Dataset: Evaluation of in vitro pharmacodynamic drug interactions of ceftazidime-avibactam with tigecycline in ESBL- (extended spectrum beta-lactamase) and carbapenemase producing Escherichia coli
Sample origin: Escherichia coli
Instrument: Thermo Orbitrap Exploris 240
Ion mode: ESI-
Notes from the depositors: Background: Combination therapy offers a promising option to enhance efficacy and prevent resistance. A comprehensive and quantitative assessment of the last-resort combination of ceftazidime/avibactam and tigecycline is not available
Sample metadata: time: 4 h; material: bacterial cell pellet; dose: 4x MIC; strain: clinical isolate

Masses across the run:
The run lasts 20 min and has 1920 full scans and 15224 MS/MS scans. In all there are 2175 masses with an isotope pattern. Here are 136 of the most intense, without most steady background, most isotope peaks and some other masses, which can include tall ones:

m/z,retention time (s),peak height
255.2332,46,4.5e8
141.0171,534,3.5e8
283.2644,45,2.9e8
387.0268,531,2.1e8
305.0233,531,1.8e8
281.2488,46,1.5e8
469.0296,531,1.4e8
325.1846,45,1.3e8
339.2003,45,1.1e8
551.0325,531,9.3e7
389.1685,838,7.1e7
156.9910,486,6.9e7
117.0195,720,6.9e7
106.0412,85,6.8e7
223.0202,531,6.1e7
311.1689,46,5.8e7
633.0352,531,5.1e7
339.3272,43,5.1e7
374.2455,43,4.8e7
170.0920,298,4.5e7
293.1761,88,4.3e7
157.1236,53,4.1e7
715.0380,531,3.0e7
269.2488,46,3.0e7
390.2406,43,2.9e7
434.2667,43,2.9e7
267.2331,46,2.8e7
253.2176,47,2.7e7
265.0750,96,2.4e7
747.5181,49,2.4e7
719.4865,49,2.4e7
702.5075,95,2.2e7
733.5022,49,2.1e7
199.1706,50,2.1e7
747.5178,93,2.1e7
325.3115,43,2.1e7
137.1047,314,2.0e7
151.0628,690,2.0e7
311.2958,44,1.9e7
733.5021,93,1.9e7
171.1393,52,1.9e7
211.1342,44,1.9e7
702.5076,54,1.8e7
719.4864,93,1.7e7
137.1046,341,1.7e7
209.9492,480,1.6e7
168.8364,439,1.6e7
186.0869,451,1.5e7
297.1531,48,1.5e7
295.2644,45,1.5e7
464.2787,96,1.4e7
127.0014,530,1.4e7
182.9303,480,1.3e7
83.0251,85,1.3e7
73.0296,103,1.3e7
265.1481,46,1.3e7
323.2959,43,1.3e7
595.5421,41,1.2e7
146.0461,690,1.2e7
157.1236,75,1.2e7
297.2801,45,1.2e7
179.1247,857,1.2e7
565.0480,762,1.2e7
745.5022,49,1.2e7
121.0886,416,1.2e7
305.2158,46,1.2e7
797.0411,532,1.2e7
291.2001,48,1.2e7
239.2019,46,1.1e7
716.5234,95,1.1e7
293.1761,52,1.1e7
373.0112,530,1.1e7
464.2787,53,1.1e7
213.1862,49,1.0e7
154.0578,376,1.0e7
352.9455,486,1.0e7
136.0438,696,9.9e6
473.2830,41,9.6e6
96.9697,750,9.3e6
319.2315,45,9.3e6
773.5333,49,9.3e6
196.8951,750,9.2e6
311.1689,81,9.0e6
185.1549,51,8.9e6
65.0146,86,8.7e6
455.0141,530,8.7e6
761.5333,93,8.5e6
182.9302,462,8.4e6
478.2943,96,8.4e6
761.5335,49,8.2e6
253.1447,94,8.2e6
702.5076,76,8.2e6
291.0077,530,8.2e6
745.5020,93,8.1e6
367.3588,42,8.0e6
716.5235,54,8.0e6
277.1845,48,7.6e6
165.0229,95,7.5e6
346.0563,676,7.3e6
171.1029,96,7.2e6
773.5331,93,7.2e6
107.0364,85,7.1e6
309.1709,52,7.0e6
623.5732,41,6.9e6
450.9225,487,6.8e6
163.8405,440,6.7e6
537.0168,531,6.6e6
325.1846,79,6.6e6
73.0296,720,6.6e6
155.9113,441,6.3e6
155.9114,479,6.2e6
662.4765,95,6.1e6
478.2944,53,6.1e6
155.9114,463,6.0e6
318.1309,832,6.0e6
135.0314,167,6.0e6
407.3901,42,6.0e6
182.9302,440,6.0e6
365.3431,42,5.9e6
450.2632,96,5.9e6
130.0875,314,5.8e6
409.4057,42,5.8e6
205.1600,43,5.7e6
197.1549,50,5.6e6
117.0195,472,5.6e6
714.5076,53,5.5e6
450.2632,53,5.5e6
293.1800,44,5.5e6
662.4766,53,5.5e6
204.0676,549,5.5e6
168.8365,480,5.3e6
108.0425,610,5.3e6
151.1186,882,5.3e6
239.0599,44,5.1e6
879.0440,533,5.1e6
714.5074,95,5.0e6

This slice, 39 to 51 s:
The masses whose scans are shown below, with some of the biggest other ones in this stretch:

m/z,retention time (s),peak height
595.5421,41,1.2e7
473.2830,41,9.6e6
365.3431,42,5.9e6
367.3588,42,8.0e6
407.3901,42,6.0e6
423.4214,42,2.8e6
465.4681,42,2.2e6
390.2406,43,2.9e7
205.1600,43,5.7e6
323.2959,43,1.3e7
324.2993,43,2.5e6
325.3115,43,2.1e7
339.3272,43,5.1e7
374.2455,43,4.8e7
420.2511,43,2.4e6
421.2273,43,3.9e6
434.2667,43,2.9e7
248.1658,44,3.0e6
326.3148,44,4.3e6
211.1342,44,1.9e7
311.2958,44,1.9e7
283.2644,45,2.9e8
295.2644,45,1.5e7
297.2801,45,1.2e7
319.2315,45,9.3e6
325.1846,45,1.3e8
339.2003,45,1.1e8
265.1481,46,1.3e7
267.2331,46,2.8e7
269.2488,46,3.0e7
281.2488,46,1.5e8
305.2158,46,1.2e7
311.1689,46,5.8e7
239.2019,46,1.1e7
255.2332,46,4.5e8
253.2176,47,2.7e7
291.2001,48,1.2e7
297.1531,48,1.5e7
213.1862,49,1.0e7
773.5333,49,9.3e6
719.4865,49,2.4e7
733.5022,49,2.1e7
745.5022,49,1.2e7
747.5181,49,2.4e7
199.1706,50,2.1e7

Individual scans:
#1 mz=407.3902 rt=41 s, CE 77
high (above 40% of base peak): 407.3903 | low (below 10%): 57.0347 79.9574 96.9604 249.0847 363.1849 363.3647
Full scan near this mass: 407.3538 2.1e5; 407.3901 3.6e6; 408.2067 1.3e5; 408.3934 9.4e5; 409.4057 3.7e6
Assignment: Tentative composition C27H51O2-.
Peak assignments:
- m/z 407.3903 C27H51O2- precursor
- m/z 363.3647 C25H47O- (C2H4O lost)
- m/z 57.0347 C3H5O-

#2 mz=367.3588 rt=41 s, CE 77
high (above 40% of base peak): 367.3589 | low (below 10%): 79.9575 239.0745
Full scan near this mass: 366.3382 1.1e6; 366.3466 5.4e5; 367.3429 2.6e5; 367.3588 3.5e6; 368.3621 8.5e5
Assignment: Tentative composition C24H47O2-.

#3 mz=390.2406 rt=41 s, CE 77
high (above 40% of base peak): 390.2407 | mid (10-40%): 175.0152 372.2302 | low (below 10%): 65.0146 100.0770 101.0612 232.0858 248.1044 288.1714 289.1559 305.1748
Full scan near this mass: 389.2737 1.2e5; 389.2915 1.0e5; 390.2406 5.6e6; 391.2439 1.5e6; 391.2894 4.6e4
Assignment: Ion C21H32N3O4-, likely [M-H]- of C21H33N3O4; structure open.
Peak assignments:
- m/z 390.2407 C21H32N3O4- precursor
- m/z 372.2302 C21H30N3O3- (H2O lost)
- m/z 305.1748 C16H23N3O3-•
- m/z 289.1559 C16H21N2O3- (C5H11NO lost)
- m/z 288.1714 C16H22N3O2- (C5H10O2 lost)
- m/z 248.1044 C12H14N3O3- (C9H18O lost)
- m/z 232.0858 C12H12N2O3-•
- m/z 101.0612 C5H9O2-
- m/z 100.0770 C5H10NO-
- m/z 65.0146 C3HN2-
Chance of each structure for C21H33N3O4 [M-H]-:
- CC(C)(C)C(=O)Nc1cc(NC(=O)C(C)(C)C)c(O)c(NC(=O)C(C)(C)C)c1 (in silico) (14%)
- CC(C)(C)NC(=O)c1cc(NC(=O)C(C)(C)C)c(O)c(NC(=O)C(C)(C)C)c1 (6%)
- CC(C)(C)NC(=O)c1cc(NC(=O)C(C)(C)C)cc(NC(=O)C(C)(C)C)c1O (3%)
- something else (77%)

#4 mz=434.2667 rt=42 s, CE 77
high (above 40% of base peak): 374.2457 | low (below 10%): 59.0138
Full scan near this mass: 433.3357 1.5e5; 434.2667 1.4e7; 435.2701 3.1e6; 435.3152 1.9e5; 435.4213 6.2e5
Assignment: Tentative composition C23H36N3O5-.
Peak assignments:
- m/z 374.2457 C21H32N3O3- (C2H4O2 lost)
- m/z 59.0138 C2H3O2-

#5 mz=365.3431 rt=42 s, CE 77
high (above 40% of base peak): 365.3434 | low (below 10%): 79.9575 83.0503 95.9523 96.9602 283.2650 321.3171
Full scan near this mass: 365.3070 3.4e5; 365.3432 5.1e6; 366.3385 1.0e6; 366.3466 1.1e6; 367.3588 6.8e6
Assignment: A weak lead: FA 24:1, C24H46O2, [M-H]-.
Peak assignments:
- m/z 365.3434 C24H45O2- precursor
- m/z 321.3171 C22H41O- (C2H4O lost)
- m/z 283.2650 C18H35O2- (C6H10 lost)
- m/z 83.0503 C5H7O-

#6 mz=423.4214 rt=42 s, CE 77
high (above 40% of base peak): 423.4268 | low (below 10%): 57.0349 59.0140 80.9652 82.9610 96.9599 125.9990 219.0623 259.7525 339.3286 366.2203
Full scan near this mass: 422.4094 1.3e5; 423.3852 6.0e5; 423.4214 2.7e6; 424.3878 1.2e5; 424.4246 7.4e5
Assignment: No formula scored well. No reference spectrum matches.

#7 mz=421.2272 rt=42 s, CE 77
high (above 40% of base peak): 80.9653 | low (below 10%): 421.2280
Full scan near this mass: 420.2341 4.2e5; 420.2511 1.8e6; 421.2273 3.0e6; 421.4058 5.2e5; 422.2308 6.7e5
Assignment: [M-H]- of C20H38O7S; best candidate, uncertain: Docusate, CCCCC(CC)COC(=O)CC(C(=O)OCC(CC)CCCC)S(=O)(=O)O. Likely class: Fatty Acyls.
Peak assignments:
- m/z 421.2280 C20H37O7S- precursor
- m/z 80.9653 HO3S-
Chance of each structure for C20H38O7S [M-H]-:
- Docusate, CCCCC(CC)COC(=O)CC(C(=O)OCC(CC)CCCC)S(=O)(=O)O (52%)
- 1,4-dioctoxy-1,4-dioxobutane-2-sulfonic acid, CCCCCCCCOC(=O)CC(C(=O)OCCCCCCCC)S(=O)(=O)O (10%)
- CC(COC(=O)CC(C(=O)OCC(C)CC(C)(C)C)S(=O)(=O)O)CC(C)(C)C (6%)
- CCCC(C)C(CC)OC(=O)CC(C(=O)OC(CC)C(C)CCC)S(=O)(=O)O (5%)
- something else (27%)

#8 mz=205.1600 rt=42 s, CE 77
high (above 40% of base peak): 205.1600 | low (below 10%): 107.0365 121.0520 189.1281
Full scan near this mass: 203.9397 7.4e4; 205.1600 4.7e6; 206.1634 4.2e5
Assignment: Ion C14H21O-, likely [M-H]- of C14H22O; structure open.

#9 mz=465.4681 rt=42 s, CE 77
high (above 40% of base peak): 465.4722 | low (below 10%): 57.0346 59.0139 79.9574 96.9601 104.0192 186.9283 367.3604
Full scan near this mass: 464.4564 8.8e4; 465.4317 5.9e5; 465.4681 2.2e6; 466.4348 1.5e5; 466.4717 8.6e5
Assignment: No formula scored well. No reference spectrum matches.

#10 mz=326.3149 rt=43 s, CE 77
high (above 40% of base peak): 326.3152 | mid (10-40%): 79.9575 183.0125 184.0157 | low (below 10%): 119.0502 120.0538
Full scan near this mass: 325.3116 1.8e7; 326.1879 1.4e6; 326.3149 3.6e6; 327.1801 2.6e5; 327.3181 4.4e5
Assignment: Tentative composition C21H41O2-. What was isolated is the M+1 isotope of that ion.

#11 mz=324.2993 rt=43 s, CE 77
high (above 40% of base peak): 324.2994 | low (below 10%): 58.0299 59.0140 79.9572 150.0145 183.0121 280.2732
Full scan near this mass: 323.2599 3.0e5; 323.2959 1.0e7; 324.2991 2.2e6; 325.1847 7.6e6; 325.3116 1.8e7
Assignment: Composition C21H39O2-; not identified further. What was isolated is the M+1 isotope of that ion.

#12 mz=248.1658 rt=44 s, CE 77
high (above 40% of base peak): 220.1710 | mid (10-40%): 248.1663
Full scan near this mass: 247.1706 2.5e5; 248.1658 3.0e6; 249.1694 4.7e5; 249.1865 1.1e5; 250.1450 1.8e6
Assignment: Tentative composition C15H22NO2-. A better scan would help confirm this.
Peak assignments:
- m/z 248.1663 C15H22NO2- precursor
- m/z 220.1710 C14H22NO- (CO lost)

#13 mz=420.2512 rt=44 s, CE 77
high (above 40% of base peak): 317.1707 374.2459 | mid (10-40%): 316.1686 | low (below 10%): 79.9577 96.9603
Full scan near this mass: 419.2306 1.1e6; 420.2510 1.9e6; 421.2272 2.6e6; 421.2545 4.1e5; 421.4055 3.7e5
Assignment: Appears at about the same time as scan 4, and the two masses fit one molecule, C21H33N3O3, as [M+CH3COO]- there and [M+HCOO]- here. The ion is then C22H34N3O5-.
Peak assignments:
- m/z 374.2459 C21H32N3O3- (CH2O2 lost)
- m/z 316.1686 C19H24O4-•

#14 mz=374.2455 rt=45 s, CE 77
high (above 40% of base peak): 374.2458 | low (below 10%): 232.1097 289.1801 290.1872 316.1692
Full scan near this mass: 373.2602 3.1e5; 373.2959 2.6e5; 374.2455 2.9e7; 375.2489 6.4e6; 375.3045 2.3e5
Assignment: Elutes with scan 4, and together they fit one molecule, C21H33N3O3, as [M+CH3COO]- there and [M-H]- here. [M-H]- of C21H33N3O3; best candidate, uncertain: CC(C)(C)C(=O)Nc1cc(NC(=O)C(C)(C)C)cc(NC(=O)C(C)(C)C)c1.
Peak assignments:
- m/z 374.2458 C21H32N3O3- precursor
- m/z 290.1872 C16H24N3O2- (C5H8O lost)
- m/z 232.1097 C12H14N3O2- (C9H18O lost)
Chance of each structure for C21H33N3O3 [M-H]-:
- CC(C)(C)C(=O)Nc1cc(NC(=O)C(C)(C)C)cc(NC(=O)C(C)(C)C)c1 (55%)
- something else (45%)

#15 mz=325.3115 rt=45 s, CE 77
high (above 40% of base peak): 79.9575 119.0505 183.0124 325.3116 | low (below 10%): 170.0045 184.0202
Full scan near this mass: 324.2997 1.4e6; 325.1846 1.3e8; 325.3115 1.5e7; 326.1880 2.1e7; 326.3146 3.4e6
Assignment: Tentative composition C21H41O2-. The spectrum may be mixed.

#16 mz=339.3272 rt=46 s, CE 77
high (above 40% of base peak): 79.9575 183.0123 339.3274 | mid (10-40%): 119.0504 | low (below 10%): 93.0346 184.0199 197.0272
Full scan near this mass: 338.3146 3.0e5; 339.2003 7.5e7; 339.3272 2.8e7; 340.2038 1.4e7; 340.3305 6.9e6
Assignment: Tentative composition C22H43O2-. The spectrum may be mixed.

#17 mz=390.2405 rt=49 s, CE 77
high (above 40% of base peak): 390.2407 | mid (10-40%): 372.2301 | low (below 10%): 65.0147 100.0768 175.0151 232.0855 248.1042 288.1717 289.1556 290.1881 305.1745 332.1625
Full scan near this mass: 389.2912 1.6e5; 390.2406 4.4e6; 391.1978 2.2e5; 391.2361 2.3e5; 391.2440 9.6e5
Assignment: Ion C21H32N3O4-, likely [M-H]- of C21H33N3O4; structure open.
Peak assignments:
- m/z 390.2407 C21H32N3O4- precursor
- m/z 372.2301 C21H30N3O3- (H2O lost)
- m/z 332.1625 C17H22N3O4- (C4H10 lost)
- m/z 305.1745 C16H23N3O3-•
- m/z 290.1881 C16H24N3O2- (C5H8O2 lost)
- m/z 289.1556 C16H21N2O3- (C5H11NO lost)
- m/z 288.1717 C16H22N3O2- (C5H10O2 lost)
- m/z 248.1042 C12H14N3O3- (C9H18O lost)
- m/z 232.0855 C12H12N2O3-•
- m/z 100.0768 C5H10NO-
- m/z 65.0147 C3HN2-
Chance of each structure for C21H33N3O4 [M-H]-:
- CC(C)(C)C(=O)Nc1cc(NC(=O)C(C)(C)C)c(O)c(NC(=O)C(C)(C)C)c1 (in silico) (14%)
- CC(C)(C)NC(=O)c1cc(NC(=O)C(C)(C)C)c(O)c(NC(=O)C(C)(C)C)c1 (6%)
- CC(C)(C)NC(=O)c1cc(NC(=O)C(C)(C)C)cc(NC(=O)C(C)(C)C)c1O (3%)
- something else (77%)

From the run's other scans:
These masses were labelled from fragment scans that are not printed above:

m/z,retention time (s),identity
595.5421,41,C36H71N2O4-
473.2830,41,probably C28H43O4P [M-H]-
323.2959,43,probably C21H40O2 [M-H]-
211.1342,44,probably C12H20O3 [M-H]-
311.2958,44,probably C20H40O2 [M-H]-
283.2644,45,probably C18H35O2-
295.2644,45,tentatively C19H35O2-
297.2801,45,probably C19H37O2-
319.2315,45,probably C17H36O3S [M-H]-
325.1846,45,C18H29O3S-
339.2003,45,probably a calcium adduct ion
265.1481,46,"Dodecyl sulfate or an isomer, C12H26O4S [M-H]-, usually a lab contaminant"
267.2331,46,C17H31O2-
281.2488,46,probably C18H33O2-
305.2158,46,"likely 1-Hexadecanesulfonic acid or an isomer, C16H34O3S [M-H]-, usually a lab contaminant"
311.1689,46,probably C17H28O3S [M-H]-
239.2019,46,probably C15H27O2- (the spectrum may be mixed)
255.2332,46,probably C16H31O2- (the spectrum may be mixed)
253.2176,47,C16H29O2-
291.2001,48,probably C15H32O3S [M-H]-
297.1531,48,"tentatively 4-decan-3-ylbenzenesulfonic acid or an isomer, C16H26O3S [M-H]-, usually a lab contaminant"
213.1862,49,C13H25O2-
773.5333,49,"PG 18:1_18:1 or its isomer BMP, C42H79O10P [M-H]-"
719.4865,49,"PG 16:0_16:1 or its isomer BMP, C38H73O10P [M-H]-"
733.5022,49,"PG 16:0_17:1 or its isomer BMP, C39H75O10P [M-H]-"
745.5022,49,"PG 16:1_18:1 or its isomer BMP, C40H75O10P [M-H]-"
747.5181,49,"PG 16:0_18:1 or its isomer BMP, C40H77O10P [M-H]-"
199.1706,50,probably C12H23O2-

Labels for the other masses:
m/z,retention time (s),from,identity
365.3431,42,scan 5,"tentatively FA 24:1, C24H46O2 [M-H]-"
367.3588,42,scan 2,tentatively C24H47O2-
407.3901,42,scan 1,tentatively C27H51O2-
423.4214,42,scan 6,not assigned
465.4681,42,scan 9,not assigned
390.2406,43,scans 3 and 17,probably C21H33N3O4 [M-H]-
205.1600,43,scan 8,probably C14H22O [M-H]-
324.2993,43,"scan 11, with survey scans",probably an isotope peak of 323.2959
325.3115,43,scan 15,tentatively C21H41O2- (the spectrum may be mixed)
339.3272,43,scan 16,tentatively C22H43O2- (the spectrum may be mixed)
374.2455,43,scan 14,"tentatively CC(C)(C)C(=O)Nc1cc(NC(=O)C(C)(C)C)cc(NC(=O)C(C)(C)C)c1, C21H33N3O3 [M-H]-, usually a lab contaminant"
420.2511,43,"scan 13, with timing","probably [M+HCOO]- of the molecule that gives 374.2455 (C21H33N3O3), usually a lab contaminant"
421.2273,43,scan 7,"tentatively Docusate, C20H38O7S [M-H]-, usually a lab contaminant"
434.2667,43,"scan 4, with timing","probably [M+CH3COO]- of the molecule that gives 374.2455 (C21H33N3O3), usually a lab contaminant"
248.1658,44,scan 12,tentatively C15H22NO2-
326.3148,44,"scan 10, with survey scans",probably an isotope peak of 325.3115
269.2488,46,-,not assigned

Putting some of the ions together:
- At 43 s, 3 masses probably come from one molecule, tentatively CC(C)(C)C(=O)Nc1cc(NC(=O)C(C)(C)C)cc(NC(=O)C(C)(C)C)c1 (C21H33N3O3), usually a lab contaminant: 374.2455 [M-H]-, 420.2511 [M+HCOO]- and 434.2667 [M+CH3COO]-.